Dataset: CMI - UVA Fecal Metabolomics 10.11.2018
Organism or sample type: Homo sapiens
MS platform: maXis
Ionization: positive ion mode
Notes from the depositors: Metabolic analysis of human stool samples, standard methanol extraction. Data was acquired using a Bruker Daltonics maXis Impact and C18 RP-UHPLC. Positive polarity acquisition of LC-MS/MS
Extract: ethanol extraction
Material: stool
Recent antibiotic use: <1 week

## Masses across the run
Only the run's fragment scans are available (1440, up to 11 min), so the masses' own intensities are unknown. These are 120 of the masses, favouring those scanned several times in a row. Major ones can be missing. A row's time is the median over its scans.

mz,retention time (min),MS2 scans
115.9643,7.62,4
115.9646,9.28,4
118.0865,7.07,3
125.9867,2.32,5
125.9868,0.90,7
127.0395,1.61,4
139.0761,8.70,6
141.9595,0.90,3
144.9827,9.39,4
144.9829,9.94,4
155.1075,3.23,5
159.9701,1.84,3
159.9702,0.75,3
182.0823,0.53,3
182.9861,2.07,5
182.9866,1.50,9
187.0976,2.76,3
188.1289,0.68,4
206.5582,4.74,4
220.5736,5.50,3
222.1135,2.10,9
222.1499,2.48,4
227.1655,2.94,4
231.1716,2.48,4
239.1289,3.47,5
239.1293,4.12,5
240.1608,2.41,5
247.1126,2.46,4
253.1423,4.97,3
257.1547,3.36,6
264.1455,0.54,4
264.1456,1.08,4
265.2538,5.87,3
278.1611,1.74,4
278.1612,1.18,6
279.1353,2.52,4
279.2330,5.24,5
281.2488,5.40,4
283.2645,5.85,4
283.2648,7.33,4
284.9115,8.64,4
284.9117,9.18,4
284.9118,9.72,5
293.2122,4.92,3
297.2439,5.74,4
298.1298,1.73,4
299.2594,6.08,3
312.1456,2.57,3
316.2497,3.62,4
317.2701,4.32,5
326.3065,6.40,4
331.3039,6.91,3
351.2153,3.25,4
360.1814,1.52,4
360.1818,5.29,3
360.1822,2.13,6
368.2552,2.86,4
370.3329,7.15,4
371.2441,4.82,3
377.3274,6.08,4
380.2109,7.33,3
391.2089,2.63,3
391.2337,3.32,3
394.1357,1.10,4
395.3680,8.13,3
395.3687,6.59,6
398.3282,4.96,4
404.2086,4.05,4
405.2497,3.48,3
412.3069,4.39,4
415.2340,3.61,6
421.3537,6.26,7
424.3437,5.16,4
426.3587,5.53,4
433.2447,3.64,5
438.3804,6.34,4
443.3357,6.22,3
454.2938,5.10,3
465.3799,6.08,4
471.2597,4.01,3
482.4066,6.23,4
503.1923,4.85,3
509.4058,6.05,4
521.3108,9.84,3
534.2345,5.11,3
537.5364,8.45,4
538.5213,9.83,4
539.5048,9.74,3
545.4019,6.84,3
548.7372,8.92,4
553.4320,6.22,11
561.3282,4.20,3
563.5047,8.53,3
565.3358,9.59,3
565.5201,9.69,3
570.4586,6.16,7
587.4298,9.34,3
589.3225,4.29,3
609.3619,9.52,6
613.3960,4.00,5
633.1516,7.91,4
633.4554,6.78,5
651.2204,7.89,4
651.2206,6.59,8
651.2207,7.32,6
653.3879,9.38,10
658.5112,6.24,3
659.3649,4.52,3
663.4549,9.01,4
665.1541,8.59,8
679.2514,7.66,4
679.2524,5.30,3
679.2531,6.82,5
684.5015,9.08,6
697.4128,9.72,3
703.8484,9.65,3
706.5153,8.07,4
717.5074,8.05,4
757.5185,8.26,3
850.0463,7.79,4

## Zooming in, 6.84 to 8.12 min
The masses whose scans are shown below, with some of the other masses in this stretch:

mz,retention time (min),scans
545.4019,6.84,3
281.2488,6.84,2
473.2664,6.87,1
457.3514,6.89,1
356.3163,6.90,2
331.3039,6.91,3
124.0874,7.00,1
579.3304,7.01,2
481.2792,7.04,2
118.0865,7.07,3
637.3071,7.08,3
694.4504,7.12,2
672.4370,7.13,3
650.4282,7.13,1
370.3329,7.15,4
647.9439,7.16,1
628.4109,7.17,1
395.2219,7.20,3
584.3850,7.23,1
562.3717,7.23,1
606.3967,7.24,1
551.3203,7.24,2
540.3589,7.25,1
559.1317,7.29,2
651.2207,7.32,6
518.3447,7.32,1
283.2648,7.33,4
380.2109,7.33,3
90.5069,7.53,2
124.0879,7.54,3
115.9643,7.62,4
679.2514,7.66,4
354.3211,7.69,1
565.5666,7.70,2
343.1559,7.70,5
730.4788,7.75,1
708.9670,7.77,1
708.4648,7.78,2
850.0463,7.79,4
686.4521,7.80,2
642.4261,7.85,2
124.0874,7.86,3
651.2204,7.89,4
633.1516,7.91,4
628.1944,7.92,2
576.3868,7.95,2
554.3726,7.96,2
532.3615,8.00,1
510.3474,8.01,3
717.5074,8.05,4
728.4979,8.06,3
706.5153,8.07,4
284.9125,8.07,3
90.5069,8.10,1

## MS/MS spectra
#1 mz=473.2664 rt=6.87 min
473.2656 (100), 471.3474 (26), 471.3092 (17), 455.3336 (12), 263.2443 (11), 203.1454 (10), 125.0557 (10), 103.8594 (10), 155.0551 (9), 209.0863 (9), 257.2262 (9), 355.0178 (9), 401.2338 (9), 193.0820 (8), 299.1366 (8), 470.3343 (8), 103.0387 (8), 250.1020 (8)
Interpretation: Small ions: 103.0387 C4H7O3+. No formula scored well. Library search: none.

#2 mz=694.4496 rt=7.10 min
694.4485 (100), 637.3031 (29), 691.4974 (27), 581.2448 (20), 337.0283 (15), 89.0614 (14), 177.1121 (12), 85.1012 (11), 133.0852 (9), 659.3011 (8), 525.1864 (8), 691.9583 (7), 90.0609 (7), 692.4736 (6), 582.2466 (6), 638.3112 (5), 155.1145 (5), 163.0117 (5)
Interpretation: Small ions: 85.1012 C6H13+. No formula scored well. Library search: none.

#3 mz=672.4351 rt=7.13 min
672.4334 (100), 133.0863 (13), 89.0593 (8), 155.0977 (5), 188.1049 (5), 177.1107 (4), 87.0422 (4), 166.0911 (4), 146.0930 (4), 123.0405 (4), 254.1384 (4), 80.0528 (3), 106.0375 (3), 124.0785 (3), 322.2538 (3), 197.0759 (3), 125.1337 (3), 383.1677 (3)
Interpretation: Small ions: 146.0930 C5H12N3O2+, 125.1337 C9H17+, 89.0593 C4H9O2+. Possible markers: 89.0593 (polyethylene glycol unit). No formula scored well. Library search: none.

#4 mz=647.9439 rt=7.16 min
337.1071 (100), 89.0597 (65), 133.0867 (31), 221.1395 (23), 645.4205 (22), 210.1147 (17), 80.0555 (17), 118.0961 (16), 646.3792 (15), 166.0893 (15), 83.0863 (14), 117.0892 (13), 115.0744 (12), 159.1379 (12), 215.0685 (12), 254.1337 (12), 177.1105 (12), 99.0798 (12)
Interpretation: Small ions: 133.0867 C6H13O3+, 89.0597 C4H9O2+, 83.0863 C6H11+. Possible markers: 133.0867 (polyethylene glycol unit), 89.0597 (polyethylene glycol unit). No formula scored well. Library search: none.

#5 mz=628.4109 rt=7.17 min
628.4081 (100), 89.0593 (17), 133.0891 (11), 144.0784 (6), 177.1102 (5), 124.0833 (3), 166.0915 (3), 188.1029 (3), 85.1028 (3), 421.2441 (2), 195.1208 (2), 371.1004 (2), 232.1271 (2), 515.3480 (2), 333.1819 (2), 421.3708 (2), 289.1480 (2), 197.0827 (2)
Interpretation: Best ion formula, uncertain: C30H62NO10S+. Estimated probability 0.58.
Peak assignments:
- 628.4081: C30H62NO10S+ (precursor)
- 515.3480: C27H49NO8+•
- 421.3708: C27H49O3+
- 421.2441: C20H37O9+
- 289.1480: C14H25O4S+
- 197.0827: C10H13O4+
- 195.1208: C12H19S+
- 89.0593: C4H9O2+

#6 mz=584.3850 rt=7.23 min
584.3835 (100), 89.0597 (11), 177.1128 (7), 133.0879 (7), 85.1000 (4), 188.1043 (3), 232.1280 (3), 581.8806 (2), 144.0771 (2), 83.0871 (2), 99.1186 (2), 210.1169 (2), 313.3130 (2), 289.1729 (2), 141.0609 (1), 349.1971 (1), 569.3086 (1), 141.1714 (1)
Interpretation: Small ions: 144.0771 C5H10N3O2+, 89.0597 C4H9O2+. Possible markers: 89.0597 (polyethylene glycol unit). No formula scored well. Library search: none.

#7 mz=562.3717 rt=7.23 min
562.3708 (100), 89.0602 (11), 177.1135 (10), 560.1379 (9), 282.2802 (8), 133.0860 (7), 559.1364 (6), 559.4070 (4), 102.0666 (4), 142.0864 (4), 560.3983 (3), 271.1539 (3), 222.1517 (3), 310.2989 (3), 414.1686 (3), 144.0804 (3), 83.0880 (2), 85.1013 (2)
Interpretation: Small ions: 102.0666 C3H8N3O+, 89.0602 C4H9O2+, 85.1013 C6H13+. Possible markers: 89.0602 (polyethylene glycol unit). No formula scored well. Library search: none.

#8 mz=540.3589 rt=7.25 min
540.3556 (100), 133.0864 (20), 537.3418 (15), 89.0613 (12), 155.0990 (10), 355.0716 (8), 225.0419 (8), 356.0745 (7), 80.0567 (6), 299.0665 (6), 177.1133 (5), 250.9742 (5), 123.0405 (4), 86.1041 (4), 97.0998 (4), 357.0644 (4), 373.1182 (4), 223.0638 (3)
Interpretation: No formula scored well. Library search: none.

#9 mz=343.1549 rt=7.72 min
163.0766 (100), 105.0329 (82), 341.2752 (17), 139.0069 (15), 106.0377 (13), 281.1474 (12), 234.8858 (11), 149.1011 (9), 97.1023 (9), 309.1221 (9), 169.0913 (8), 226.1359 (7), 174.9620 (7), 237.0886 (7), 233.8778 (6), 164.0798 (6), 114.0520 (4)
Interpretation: [M+H]+ of C20H22O5; probably Di(propylene glycol) dibenzoate, CC(COCC(C)OC(=O)c1ccccc1)OC(=O)c1ccccc1 or a near isomer.

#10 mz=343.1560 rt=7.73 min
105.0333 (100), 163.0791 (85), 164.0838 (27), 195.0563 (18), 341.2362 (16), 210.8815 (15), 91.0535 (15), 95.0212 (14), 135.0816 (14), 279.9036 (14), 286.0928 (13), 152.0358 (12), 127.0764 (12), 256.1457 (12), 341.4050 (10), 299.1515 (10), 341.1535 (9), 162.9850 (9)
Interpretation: [M+H]+ of C20H22O5; best candidate, uncertain: Di(propylene glycol) dibenzoate, CC(COCC(C)OC(=O)c1ccccc1)OC(=O)c1ccccc1. Some main peaks are unassigned, so the spectrum may be mixed.

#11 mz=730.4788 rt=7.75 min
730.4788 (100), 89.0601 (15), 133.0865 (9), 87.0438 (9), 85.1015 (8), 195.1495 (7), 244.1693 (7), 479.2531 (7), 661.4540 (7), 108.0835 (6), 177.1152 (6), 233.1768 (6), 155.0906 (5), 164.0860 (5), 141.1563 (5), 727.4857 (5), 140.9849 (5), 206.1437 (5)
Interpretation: Small ions: 133.0865 C6H13O3+, 89.0601 C4H9O2+, 87.0438 C4H7O2+, 85.1015 C6H13+. Possible markers: 133.0865 (polyethylene glycol unit), 89.0601 (polyethylene glycol unit). No formula scored well. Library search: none.

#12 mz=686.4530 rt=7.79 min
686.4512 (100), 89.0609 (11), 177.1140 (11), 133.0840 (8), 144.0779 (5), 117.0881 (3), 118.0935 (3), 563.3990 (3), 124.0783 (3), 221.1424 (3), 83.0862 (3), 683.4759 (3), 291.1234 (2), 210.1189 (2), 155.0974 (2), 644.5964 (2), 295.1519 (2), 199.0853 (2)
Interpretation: Small ions: 89.0609 C4H9O2+, 83.0862 C6H11+. Possible markers: 89.0609 (polyethylene glycol unit). No formula scored well. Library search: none.

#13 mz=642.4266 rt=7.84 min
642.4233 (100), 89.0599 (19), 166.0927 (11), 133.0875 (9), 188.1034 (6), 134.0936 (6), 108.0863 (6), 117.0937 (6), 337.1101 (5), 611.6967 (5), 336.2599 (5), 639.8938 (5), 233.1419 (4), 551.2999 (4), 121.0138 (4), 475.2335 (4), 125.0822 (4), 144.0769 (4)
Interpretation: Small ions: 144.0769 C5H10N3O2+, 125.0822 C5H9N4+, 89.0599 C4H9O2+. Possible markers: 89.0599 (polyethylene glycol unit). No formula scored well. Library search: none.

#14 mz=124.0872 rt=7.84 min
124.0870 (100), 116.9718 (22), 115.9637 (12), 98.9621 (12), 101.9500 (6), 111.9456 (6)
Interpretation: C6H10N3+; most likely C6H9N3 as [M+H]+. No structure assigned.

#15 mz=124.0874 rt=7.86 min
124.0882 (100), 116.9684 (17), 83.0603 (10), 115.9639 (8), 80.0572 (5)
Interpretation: Best ion formula, uncertain: C6H10N3+.

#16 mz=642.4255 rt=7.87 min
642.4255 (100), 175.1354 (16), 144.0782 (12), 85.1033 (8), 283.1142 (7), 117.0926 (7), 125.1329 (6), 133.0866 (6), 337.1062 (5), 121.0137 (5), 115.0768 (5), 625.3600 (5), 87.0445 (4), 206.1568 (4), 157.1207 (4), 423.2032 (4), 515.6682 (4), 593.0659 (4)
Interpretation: Small ions: 133.0866 C6H13O3+, 125.1329 C9H17+, 87.0445 C4H7O2+. Possible markers: 133.0866 (polyethylene glycol unit). No formula scored well. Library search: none.

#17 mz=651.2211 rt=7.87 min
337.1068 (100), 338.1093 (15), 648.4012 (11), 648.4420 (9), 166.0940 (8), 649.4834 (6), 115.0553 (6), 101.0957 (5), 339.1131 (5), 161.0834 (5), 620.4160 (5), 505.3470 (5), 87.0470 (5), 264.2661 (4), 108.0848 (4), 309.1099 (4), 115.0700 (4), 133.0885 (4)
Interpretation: Best ion formula, uncertain: C36H36NaO10+. This scan alone may not settle the call. Estimated probability 0.79.
Peak assignments:
- 337.1068: C18H18NaO5+
- 309.1099: C17H18NaO4+
- 115.0553: C9H7+
- 101.0957: C6H13O+

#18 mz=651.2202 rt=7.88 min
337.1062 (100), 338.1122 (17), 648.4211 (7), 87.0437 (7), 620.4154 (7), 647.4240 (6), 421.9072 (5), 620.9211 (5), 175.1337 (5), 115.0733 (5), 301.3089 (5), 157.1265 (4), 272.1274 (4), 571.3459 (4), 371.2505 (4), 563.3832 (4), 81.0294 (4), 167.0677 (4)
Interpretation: Best ion formula, uncertain: C36H36NaO10+. This scan alone may not settle the call. Estimated probability 0.79.
Peak assignments:
- 337.1062: C18H18NaO5+
- 175.1337: C9H19O3+
- 87.0437: C4H7O2+

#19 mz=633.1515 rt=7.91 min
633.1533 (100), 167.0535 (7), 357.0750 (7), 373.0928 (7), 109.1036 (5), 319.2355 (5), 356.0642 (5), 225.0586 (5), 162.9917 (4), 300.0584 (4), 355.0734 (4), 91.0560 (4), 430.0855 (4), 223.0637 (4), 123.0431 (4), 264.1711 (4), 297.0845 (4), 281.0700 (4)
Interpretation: Best ion formula, uncertain: C33H31Cl2N4O3S+. This scan alone may not settle the call. Estimated probability 0.73.
Peak assignments:
- 633.1533: C33H31Cl2N4O3S+ (precursor)
- 355.0734: C15H17Cl2N4O2+
- 281.0700: C13H14ClN2O3+
- 264.1711: C14H22N3O2+
- 223.0637: C11H12ClN2O+
- 167.0535: C9H11OS+
- 162.9917: C4H4ClN2O3+

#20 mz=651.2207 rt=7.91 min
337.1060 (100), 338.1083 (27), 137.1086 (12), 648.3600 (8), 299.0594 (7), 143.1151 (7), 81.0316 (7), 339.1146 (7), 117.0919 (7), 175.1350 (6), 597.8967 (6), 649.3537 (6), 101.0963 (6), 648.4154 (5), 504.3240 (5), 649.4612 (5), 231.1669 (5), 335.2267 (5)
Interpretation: Best ion formula, uncertain: C36H36NaO10+. This scan alone may not settle the call. Estimated probability 0.81.
Peak assignments:
- 337.1060: C18H18NaO5+
- 117.0919: C6H13O2+
- 101.0963: C6H13O+
- 81.0316: C3H6NaO+

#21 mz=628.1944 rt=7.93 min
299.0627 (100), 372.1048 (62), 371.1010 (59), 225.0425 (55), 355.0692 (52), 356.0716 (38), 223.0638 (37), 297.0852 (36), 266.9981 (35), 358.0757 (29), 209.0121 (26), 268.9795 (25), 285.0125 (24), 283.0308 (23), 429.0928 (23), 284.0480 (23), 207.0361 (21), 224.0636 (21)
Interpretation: Likely siloxane background ion. This scan alone may not settle the call. Estimated probability 0.93.

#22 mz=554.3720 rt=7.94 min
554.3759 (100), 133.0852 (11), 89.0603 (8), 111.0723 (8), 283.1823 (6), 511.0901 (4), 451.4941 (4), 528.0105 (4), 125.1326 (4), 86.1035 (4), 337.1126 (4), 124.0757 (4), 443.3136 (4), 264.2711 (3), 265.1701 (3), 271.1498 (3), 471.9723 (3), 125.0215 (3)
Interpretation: Small ions: 125.1326 C9H17+, 89.0603 C4H9O2+. Possible markers: 89.0603 (polyethylene glycol unit). No formula scored well. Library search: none.

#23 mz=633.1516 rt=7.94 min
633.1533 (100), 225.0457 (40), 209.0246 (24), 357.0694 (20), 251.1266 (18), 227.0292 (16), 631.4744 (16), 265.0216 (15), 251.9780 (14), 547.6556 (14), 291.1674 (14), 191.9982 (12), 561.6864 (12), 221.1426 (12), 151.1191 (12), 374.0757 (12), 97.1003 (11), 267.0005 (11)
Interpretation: Best ion formula, uncertain: C33H31Cl2N4O3S+. This scan alone may not settle the call. Estimated probability 0.73.
Peak assignments:
- 633.1533: C33H31Cl2N4O3S+ (precursor)
- 251.9780: C7H8Cl2N3OS+
- 251.1266: C12H17N3O3+•
- 191.9982: C7H8Cl2NO+
- 151.1191: C4H15N4O2+

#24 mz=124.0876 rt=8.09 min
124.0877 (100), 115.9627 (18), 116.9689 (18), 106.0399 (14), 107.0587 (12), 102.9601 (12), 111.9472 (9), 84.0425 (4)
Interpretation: Composition C6H10N3+; not identified further. This scan alone may not settle the call.

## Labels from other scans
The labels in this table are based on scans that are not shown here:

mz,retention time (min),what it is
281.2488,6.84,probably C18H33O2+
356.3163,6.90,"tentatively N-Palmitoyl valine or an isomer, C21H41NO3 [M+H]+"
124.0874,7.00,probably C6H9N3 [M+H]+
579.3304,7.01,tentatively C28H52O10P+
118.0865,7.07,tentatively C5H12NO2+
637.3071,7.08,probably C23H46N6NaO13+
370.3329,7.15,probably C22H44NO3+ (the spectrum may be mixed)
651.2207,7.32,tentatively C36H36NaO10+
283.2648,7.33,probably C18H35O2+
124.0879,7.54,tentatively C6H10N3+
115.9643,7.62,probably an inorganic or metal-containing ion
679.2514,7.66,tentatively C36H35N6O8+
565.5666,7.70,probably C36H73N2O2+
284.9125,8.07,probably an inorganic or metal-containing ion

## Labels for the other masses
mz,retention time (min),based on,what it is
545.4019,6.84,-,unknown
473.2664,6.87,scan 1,unknown
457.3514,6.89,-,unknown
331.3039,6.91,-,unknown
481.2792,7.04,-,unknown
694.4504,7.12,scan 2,unknown
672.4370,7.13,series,"likely a PEG-type polymer or detergent, one of a series 44.026 Da apart in neutral mass"
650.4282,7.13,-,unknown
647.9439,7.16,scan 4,unknown
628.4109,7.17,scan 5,"tentatively C30H62NO10S+, in a PEG-type series, so probably a contaminant"
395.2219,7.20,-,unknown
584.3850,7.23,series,"likely a PEG-type polymer or detergent, one of a series 44.026 Da apart in neutral mass"
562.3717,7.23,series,"likely a PEG-type polymer or detergent, one of a series 44.026 Da apart in neutral mass"
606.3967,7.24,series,"likely a PEG-type polymer or detergent, one of a series 44.026 Da apart in neutral mass"
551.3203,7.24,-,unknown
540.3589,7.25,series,"likely a PEG-type polymer or detergent, one of a series 44.026 Da apart in neutral mass"
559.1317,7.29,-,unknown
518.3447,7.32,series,"likely a PEG-type polymer or detergent, one of a series 44.026 Da apart in neutral mass"
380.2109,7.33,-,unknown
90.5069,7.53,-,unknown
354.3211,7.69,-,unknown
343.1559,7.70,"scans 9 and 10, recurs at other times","likely Di(propylene glycol) dibenzoate or an isomer, C20H22O5 [M+H]+, usually a lab contaminant (perhaps background, or a peak's tail)"
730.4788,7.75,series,"likely a PEG-type polymer or detergent, one of a series 44.026 Da apart in neutral mass"
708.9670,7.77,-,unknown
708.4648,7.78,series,"likely a PEG-type polymer or detergent, one of a series 44.026 Da apart in neutral mass"
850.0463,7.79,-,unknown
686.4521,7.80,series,"likely a PEG-type polymer or detergent, one of a series 44.026 Da apart in neutral mass"
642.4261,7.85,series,"likely a PEG-type polymer or detergent, one of a series 44.026 Da apart in neutral mass"
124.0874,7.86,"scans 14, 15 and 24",probably C6H9N3 [M+H]+
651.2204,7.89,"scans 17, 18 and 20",tentatively C36H36NaO10+
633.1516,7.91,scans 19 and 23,tentatively C33H31Cl2N4O3S+
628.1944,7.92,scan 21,probably a siloxane background ion
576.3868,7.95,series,"likely a PEG-type polymer or detergent, one of a series 44.026 Da apart in neutral mass"
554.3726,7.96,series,"likely a PEG-type polymer or detergent, one of a series 44.026 Da apart in neutral mass"
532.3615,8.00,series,"likely a PEG-type polymer or detergent, one of a series 44.026 Da apart in neutral mass"
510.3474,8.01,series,"likely a PEG-type polymer or detergent, one of a series 44.026 Da apart in neutral mass"
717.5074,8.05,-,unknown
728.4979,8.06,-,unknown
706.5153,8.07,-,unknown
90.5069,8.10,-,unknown